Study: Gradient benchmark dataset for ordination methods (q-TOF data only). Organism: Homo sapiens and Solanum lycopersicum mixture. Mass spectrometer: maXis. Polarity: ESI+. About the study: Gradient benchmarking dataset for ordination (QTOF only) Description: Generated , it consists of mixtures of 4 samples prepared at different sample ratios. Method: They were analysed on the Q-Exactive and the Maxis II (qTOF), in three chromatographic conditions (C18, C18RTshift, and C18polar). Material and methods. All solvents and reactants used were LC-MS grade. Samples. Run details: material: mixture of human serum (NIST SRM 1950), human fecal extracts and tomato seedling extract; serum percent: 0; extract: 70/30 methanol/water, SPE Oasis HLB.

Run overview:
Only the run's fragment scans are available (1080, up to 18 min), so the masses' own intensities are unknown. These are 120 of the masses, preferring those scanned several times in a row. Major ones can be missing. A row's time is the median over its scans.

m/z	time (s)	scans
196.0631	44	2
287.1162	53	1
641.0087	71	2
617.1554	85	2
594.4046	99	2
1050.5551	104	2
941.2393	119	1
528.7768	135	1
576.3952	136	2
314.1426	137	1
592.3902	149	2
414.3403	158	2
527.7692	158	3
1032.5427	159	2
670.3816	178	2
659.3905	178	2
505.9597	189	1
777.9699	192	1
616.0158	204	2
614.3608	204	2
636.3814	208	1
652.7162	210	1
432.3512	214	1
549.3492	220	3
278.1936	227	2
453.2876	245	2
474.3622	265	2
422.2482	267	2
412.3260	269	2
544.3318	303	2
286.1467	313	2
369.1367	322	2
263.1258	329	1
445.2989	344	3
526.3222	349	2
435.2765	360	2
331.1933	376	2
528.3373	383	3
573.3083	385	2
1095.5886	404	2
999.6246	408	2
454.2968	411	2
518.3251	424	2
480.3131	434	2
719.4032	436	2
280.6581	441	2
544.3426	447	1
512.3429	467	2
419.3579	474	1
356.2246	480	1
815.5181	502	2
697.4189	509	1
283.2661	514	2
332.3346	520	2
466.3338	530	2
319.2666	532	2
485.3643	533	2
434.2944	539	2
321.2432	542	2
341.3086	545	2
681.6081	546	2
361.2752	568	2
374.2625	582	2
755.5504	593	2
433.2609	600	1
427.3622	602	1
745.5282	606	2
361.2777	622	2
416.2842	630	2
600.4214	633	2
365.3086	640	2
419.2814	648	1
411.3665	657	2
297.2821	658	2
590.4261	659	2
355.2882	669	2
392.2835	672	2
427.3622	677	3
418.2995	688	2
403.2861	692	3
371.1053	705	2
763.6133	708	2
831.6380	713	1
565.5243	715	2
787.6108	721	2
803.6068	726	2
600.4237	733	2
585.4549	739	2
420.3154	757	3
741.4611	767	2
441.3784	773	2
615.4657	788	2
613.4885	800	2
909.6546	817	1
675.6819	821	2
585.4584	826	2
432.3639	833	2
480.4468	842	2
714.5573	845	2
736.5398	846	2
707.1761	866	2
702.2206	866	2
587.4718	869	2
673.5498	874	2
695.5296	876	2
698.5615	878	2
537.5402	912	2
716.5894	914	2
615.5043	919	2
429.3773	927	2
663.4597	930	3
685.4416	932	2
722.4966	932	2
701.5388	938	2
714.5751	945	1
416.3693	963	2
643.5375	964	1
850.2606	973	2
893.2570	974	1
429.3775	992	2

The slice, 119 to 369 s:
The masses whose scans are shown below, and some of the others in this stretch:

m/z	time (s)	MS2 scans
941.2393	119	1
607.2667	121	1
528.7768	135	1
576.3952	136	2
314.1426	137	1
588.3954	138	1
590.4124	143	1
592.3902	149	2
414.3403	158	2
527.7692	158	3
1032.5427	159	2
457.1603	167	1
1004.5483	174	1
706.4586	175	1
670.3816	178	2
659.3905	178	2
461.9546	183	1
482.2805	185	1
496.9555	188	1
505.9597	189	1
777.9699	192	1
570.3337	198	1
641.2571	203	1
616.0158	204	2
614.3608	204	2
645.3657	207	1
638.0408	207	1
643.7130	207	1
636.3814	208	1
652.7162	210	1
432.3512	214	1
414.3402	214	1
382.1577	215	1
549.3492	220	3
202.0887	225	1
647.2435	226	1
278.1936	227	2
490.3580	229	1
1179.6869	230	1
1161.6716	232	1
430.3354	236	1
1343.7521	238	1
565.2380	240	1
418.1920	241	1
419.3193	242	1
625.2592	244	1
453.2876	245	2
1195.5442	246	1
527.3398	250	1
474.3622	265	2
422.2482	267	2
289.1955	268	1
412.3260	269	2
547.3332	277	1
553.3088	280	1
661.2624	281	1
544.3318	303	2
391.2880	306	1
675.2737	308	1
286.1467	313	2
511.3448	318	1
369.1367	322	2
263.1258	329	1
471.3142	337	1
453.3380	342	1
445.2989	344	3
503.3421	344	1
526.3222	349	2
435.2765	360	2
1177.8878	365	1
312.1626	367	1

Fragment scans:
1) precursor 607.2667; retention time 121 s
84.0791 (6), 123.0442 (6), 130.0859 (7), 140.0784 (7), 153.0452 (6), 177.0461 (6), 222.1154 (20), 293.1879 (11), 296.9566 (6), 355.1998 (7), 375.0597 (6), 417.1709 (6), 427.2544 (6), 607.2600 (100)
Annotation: Low-mass fragments fit 123.0442 C7H7O2+.

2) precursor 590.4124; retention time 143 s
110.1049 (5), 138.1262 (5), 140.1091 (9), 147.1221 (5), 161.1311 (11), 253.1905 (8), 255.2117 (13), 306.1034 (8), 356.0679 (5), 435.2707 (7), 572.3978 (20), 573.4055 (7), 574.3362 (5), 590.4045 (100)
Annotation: Ion formula probably C34H56NO7+. A better scan would help confirm this.

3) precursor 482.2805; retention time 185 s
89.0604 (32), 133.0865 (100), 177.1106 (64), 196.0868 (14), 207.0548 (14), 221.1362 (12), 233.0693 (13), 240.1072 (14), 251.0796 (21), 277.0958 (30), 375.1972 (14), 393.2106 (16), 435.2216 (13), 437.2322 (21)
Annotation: Low-mass fragments fit 133.0865 C6H13O3+, 89.0604 C4H9O2+. Possible markers: 133.0865 (polyethylene glycol unit), 89.0604 (polyethylene glycol unit).

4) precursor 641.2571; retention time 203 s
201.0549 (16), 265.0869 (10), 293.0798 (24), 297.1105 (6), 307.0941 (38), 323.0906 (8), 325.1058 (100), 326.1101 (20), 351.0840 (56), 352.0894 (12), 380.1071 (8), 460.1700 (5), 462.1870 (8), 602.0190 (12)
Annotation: Likely formula C36H36N2O9 ([M+H]+, ion C36H37N2O9+).

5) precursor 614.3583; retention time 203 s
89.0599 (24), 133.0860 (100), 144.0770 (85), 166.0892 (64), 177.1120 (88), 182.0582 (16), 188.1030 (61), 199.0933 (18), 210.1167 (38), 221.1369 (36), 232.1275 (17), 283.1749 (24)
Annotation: Low-mass fragments fit 144.0770 C5H10N3O2+, 89.0599 C4H9O2+. Possible markers: 89.0599 (polyethylene glycol unit).

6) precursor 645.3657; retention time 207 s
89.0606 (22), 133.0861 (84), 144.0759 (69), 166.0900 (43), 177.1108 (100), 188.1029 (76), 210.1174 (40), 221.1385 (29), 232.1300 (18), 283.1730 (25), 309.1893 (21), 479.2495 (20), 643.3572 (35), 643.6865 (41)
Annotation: Low-mass fragments fit 133.0861 C6H13O3+, 89.0606 C4H9O2+. Possible markers: 133.0861 (polyethylene glycol unit), 89.0606 (polyethylene glycol unit).

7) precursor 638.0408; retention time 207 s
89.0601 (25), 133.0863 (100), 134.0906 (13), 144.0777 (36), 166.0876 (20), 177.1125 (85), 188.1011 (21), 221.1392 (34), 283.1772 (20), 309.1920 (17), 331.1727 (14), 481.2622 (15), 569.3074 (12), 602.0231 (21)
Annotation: Low-mass fragments fit 133.0863 C6H13O3+, 89.0601 C4H9O2+. Possible markers: 133.0863 (polyethylene glycol unit), 89.0601 (polyethylene glycol unit).

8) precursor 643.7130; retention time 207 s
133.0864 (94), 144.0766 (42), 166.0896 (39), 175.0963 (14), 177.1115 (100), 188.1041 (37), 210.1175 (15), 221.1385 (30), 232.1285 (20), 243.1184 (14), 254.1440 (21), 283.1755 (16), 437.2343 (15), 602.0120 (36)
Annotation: Low-mass fragments fit 144.0766 C5H10N3O2+, 133.0864 C6H13O3+. Possible markers: 133.0864 (polyethylene glycol unit).

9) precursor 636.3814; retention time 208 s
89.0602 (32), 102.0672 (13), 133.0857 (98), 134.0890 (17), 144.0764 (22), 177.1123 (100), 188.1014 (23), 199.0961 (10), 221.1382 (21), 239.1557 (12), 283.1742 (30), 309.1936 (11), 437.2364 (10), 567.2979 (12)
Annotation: Low-mass fragments fit 144.0764 C5H10N3O2+, 89.0602 C4H9O2+. Possible markers: 89.0602 (polyethylene glycol unit).

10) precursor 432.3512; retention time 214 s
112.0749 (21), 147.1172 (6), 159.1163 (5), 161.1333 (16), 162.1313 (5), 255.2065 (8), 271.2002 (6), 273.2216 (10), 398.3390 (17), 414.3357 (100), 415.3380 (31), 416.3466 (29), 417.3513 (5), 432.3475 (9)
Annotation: Likely formula C27H45NO3 ([M+H]+, ion C27H46NO3+). A better scan would help confirm this.
Ranked candidates for C27H45NO3 [M+H]+:
16% CC1CNC2(OC3CC4C5CCC6CC(O)CCC6(C)C5CCC4(C)C3C2C)C(O)C1
8% Peimine, CC1CCC2N(C1)CC1C3CC4C(CC(O)C5CC(O)CCC54C)C3CCC1C2(C)O
8% CC1CNC2C(C)C3C(CC4C5CCC6CC(O)CCC6(C)C5CCC43C)OC2(O)C1
4% CC1CNC2(CC1O)OC1CC3C4CCC5CC(O)CCC5(C)C4CCC3(C)C1C2C
64% something else
Annotated peaks:
432.3475 precursor
414.3357 C27H44NO2+ (H2O lost)
273.2216 C19H29O+
161.1333 C12H17+
159.1163 C12H15+
147.1172 C11H15+
112.0749 C6H10NO+

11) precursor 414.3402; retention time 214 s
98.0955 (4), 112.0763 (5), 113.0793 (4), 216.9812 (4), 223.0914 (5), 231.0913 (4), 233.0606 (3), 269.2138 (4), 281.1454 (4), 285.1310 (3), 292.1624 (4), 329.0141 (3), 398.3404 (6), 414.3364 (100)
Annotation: Ion formula probably C27H44NO2+.

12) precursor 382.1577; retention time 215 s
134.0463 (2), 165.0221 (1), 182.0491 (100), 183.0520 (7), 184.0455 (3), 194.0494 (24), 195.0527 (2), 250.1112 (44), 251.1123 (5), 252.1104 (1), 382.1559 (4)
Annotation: Likely CSc1nc(NCC=C(C)C)c2ncn(C3OC(CO)C(O)C3O)c2n1 (C16H23N5O4S, [M+H]+).
Ranked candidates for C16H23N5O4S [M+H]+:
74% CSc1nc(NCC=C(C)C)c2ncn(C3OC(CO)C(O)C3O)c2n1
26% something else
Annotated peaks:
382.1559 precursor
250.1112 C10H20NO4S+

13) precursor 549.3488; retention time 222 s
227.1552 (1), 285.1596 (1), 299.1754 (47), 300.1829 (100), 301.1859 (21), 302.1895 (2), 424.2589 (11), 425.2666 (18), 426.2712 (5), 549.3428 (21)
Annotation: Likely formula C32H44N4O4 ([M+H]+, ion C32H45N4O4+). Likely class: Tetrapyrroles and derivatives. A better scan would help confirm this.
Annotated peaks:
549.3428 precursor
425.2666 C25H35N3O3+•
424.2589 C25H34N3O3+
300.1829 C18H24N2O2+•
299.1754 C18H23N2O2+

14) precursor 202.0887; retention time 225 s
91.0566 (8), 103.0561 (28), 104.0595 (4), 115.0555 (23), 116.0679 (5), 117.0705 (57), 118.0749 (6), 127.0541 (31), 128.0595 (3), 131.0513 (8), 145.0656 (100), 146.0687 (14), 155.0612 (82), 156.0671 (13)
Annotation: Ion formula probably C12H12NO2+. This ion alone may not settle the call.
Annotated peaks:
145.0656 C10H9O+ (C2H3NO lost)
127.0541 C10H7+ (C2H5NO2 lost)
117.0705 C9H9+ (C3H3NO2 lost)

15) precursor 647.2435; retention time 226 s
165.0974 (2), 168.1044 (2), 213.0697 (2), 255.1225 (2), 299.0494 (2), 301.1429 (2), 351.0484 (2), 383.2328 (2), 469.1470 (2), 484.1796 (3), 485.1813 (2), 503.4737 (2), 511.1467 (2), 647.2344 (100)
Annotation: Likely Grossamide or its isomer, COc1cc(C2Oc3c(OC)cc(C=CC(=O)NCCc4ccc(O)cc4)cc3C2C(=O)NCCc2ccc(O)cc2)ccc1O or a close isomer (C36H36N2O8, [M+Na]+). This ion alone may not settle the call.
Annotated peaks:
647.2344 precursor
511.1467 C27H24N2NaO7+
485.1813 C27H28NNaO6+•
351.0484 C17H12NaO7+
255.1225 C13H19O5+
213.0697 C17H9+

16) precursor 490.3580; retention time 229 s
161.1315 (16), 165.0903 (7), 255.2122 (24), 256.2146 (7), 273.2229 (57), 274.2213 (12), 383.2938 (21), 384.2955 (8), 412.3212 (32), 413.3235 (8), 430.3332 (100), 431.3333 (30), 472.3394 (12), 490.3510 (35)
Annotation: Ion formula probably C29H48NO5+. This ion alone may not settle the call.
Annotated peaks:
490.3510 precursor
430.3332 C27H44NO3+ (C2H4O2 lost)
412.3212 C27H42NO2+ (C2H6O3 lost)
383.2938 C26H39O2+
273.2229 C19H29O+
255.2122 C19H27+

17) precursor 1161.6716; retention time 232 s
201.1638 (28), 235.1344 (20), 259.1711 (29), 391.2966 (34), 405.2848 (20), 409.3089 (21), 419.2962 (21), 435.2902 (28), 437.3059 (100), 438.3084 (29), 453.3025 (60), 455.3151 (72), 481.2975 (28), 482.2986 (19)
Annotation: Unassigned.

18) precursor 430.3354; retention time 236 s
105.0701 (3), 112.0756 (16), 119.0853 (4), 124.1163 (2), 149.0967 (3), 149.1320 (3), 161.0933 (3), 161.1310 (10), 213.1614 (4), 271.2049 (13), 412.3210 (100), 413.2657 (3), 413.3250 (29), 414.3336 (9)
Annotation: Likely formula C27H43NO3 ([M+H]+, ion C27H44NO3+). A better scan would help confirm this.
Annotated peaks:
412.3210 C27H42NO2+ (H2O lost)
271.2049 C19H27O+
112.0756 C6H10NO+

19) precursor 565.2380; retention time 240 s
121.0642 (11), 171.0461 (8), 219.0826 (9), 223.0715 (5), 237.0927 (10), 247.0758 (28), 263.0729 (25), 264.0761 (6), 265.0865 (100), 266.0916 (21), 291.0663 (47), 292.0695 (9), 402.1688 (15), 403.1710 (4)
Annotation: Tentatively O=C(C=Cc1ccc2c(c1)C(C(=O)NCCc1ccc(O)cc1)C(c1ccc(O)cc1)O2)NCCc1ccc(O)cc1 or a related isomer (C34H32N2O6, [M+H]+).
Ranked candidates for C34H32N2O6 [M+H]+:
45% O=C(C=Cc1ccc2c(c1)C(C(=O)NCCc1ccc(O)cc1)C(c1ccc(O)cc1)O2)NCCc1ccc(O)cc1
55% something else
Annotated peaks:
402.1688 C25H24NO4+
291.0663 C18H11O4+
265.0865 C17H13O3+
247.0758 C17H11O2+
223.0715 C10H11N2O4+
121.0642 C8H9O+

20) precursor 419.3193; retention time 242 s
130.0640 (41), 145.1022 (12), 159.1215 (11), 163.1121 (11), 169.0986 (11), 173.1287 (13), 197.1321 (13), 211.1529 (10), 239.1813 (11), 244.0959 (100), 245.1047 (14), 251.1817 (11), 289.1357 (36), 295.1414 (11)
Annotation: Ion formula probably C26H43O4+. Some main peaks are unassigned, so the spectrum may be mixed.

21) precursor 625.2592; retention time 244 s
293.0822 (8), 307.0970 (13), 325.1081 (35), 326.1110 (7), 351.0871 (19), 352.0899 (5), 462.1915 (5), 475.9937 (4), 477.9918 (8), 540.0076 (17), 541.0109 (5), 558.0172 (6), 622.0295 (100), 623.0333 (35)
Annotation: Ion formula C36H37N2O8+; adduct and structure open. Some main peaks are unassigned, so the spectrum may be mixed.

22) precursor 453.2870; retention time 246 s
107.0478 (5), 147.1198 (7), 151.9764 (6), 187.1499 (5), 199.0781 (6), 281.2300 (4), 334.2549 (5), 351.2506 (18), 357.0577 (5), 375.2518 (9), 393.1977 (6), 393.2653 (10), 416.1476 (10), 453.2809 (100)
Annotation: Ion formula probably C23H42NaO7+.

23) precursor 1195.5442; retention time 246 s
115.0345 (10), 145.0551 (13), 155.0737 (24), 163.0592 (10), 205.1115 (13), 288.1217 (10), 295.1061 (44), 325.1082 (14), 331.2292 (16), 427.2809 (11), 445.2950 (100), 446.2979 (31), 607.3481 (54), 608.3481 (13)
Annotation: Ion formula probably C55H87O28+.

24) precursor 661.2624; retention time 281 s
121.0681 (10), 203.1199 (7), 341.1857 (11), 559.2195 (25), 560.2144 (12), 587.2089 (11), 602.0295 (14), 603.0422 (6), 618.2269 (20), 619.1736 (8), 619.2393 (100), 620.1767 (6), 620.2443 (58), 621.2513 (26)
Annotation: Not annotated.

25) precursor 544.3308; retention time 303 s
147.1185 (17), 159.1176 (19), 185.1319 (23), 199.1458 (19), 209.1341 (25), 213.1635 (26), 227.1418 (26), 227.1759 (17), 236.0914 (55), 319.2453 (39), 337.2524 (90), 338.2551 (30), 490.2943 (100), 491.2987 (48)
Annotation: Mass differences fit 3 H2O to 490.2943. Low-mass fragments fit 159.1176 C12H15+.

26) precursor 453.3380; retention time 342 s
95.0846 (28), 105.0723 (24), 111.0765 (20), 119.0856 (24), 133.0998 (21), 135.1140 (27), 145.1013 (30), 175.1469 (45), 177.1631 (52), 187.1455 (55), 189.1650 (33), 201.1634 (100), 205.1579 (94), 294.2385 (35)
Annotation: Low-mass fragments fit 145.1013 C11H13+, 119.0856 C9H11+.

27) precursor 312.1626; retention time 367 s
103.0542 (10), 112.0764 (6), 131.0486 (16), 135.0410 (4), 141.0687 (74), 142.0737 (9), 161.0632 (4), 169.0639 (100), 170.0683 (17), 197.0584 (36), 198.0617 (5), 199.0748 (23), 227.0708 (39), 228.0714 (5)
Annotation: Low-mass fragments fit 112.0764 C6H10NO+, 103.0542 C8H7+.

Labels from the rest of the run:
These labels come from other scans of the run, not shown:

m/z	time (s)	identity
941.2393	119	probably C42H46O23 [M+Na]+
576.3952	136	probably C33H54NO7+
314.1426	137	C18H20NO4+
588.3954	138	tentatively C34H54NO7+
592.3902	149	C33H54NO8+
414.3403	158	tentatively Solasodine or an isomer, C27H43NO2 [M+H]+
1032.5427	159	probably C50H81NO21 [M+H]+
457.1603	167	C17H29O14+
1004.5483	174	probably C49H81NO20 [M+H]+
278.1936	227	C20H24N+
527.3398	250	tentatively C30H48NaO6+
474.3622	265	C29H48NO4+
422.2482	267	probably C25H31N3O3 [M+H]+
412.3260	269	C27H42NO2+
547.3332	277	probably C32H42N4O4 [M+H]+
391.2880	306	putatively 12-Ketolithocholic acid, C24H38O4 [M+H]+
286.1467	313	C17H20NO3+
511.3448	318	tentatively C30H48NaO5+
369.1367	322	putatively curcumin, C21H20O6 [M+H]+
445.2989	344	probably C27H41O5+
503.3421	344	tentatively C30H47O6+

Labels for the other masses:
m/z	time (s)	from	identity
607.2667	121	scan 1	not assigned
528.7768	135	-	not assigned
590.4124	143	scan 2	tentatively C34H56NO7+
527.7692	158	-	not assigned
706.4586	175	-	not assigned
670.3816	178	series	likely an ethoxylated polymer, in a series with steps of C2H4O
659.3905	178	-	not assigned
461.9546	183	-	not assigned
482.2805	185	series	likely an ethoxylated polymer, in a series with steps of C2H4O
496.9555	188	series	likely an ethoxylated polymer, in a series with steps of C2H4O
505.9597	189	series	likely an ethoxylated polymer, in a series with steps of C2H4O
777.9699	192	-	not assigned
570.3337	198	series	likely an ethoxylated polymer, in a series with steps of C2H4O
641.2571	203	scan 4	probably C36H36N2O9 [M+H]+
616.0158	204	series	likely an ethoxylated polymer, in a series with steps of C2H4O
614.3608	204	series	likely an ethoxylated polymer, in a series with steps of C2H4O
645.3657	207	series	likely an ethoxylated polymer, in a series with steps of C2H4O
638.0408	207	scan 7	not assigned
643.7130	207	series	likely an ethoxylated polymer, in a series with steps of C2H4O
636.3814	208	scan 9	not assigned
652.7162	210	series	likely an ethoxylated polymer, in a series with steps of C2H4O
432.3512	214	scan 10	probably C27H45NO3 [M+H]+
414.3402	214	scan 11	tentatively C27H44NO2+
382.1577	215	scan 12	likely CSc1nc(NCC=C(C)C)c2ncn(C3OC(CO)C(O)C3O)c2n1, C16H23N5O4S [M+H]+
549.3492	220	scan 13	probably C32H44N4O4 [M+H]+
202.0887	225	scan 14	tentatively C12H12NO2+
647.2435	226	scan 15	likely Grossamide or its isomer, C36H36N2O8 [M+Na]+
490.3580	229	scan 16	tentatively C29H48NO5+
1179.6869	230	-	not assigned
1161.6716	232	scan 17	not assigned
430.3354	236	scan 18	probably C27H43NO3 [M+H]+
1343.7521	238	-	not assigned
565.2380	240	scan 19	tentatively O=C(C=Cc1ccc2c(c1)C(C(=O)NCCc1ccc(O)cc1)C(c1ccc(O)cc1)O2)NCCc1ccc(O)cc1 or an isomer, C34H32N2O6 [M+H]+
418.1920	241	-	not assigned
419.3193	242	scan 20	tentatively C26H43O4+ (the spectrum may be mixed)
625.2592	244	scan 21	probably C36H37N2O8+ (the spectrum may be mixed)
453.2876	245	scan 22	tentatively C23H42NaO7+
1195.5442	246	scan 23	tentatively C55H87O28+
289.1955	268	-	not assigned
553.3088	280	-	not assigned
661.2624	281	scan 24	not assigned
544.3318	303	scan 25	not assigned
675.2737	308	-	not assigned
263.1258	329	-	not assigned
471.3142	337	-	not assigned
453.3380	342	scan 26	not assigned
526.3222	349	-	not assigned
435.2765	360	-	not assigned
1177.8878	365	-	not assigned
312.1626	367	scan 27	not assigned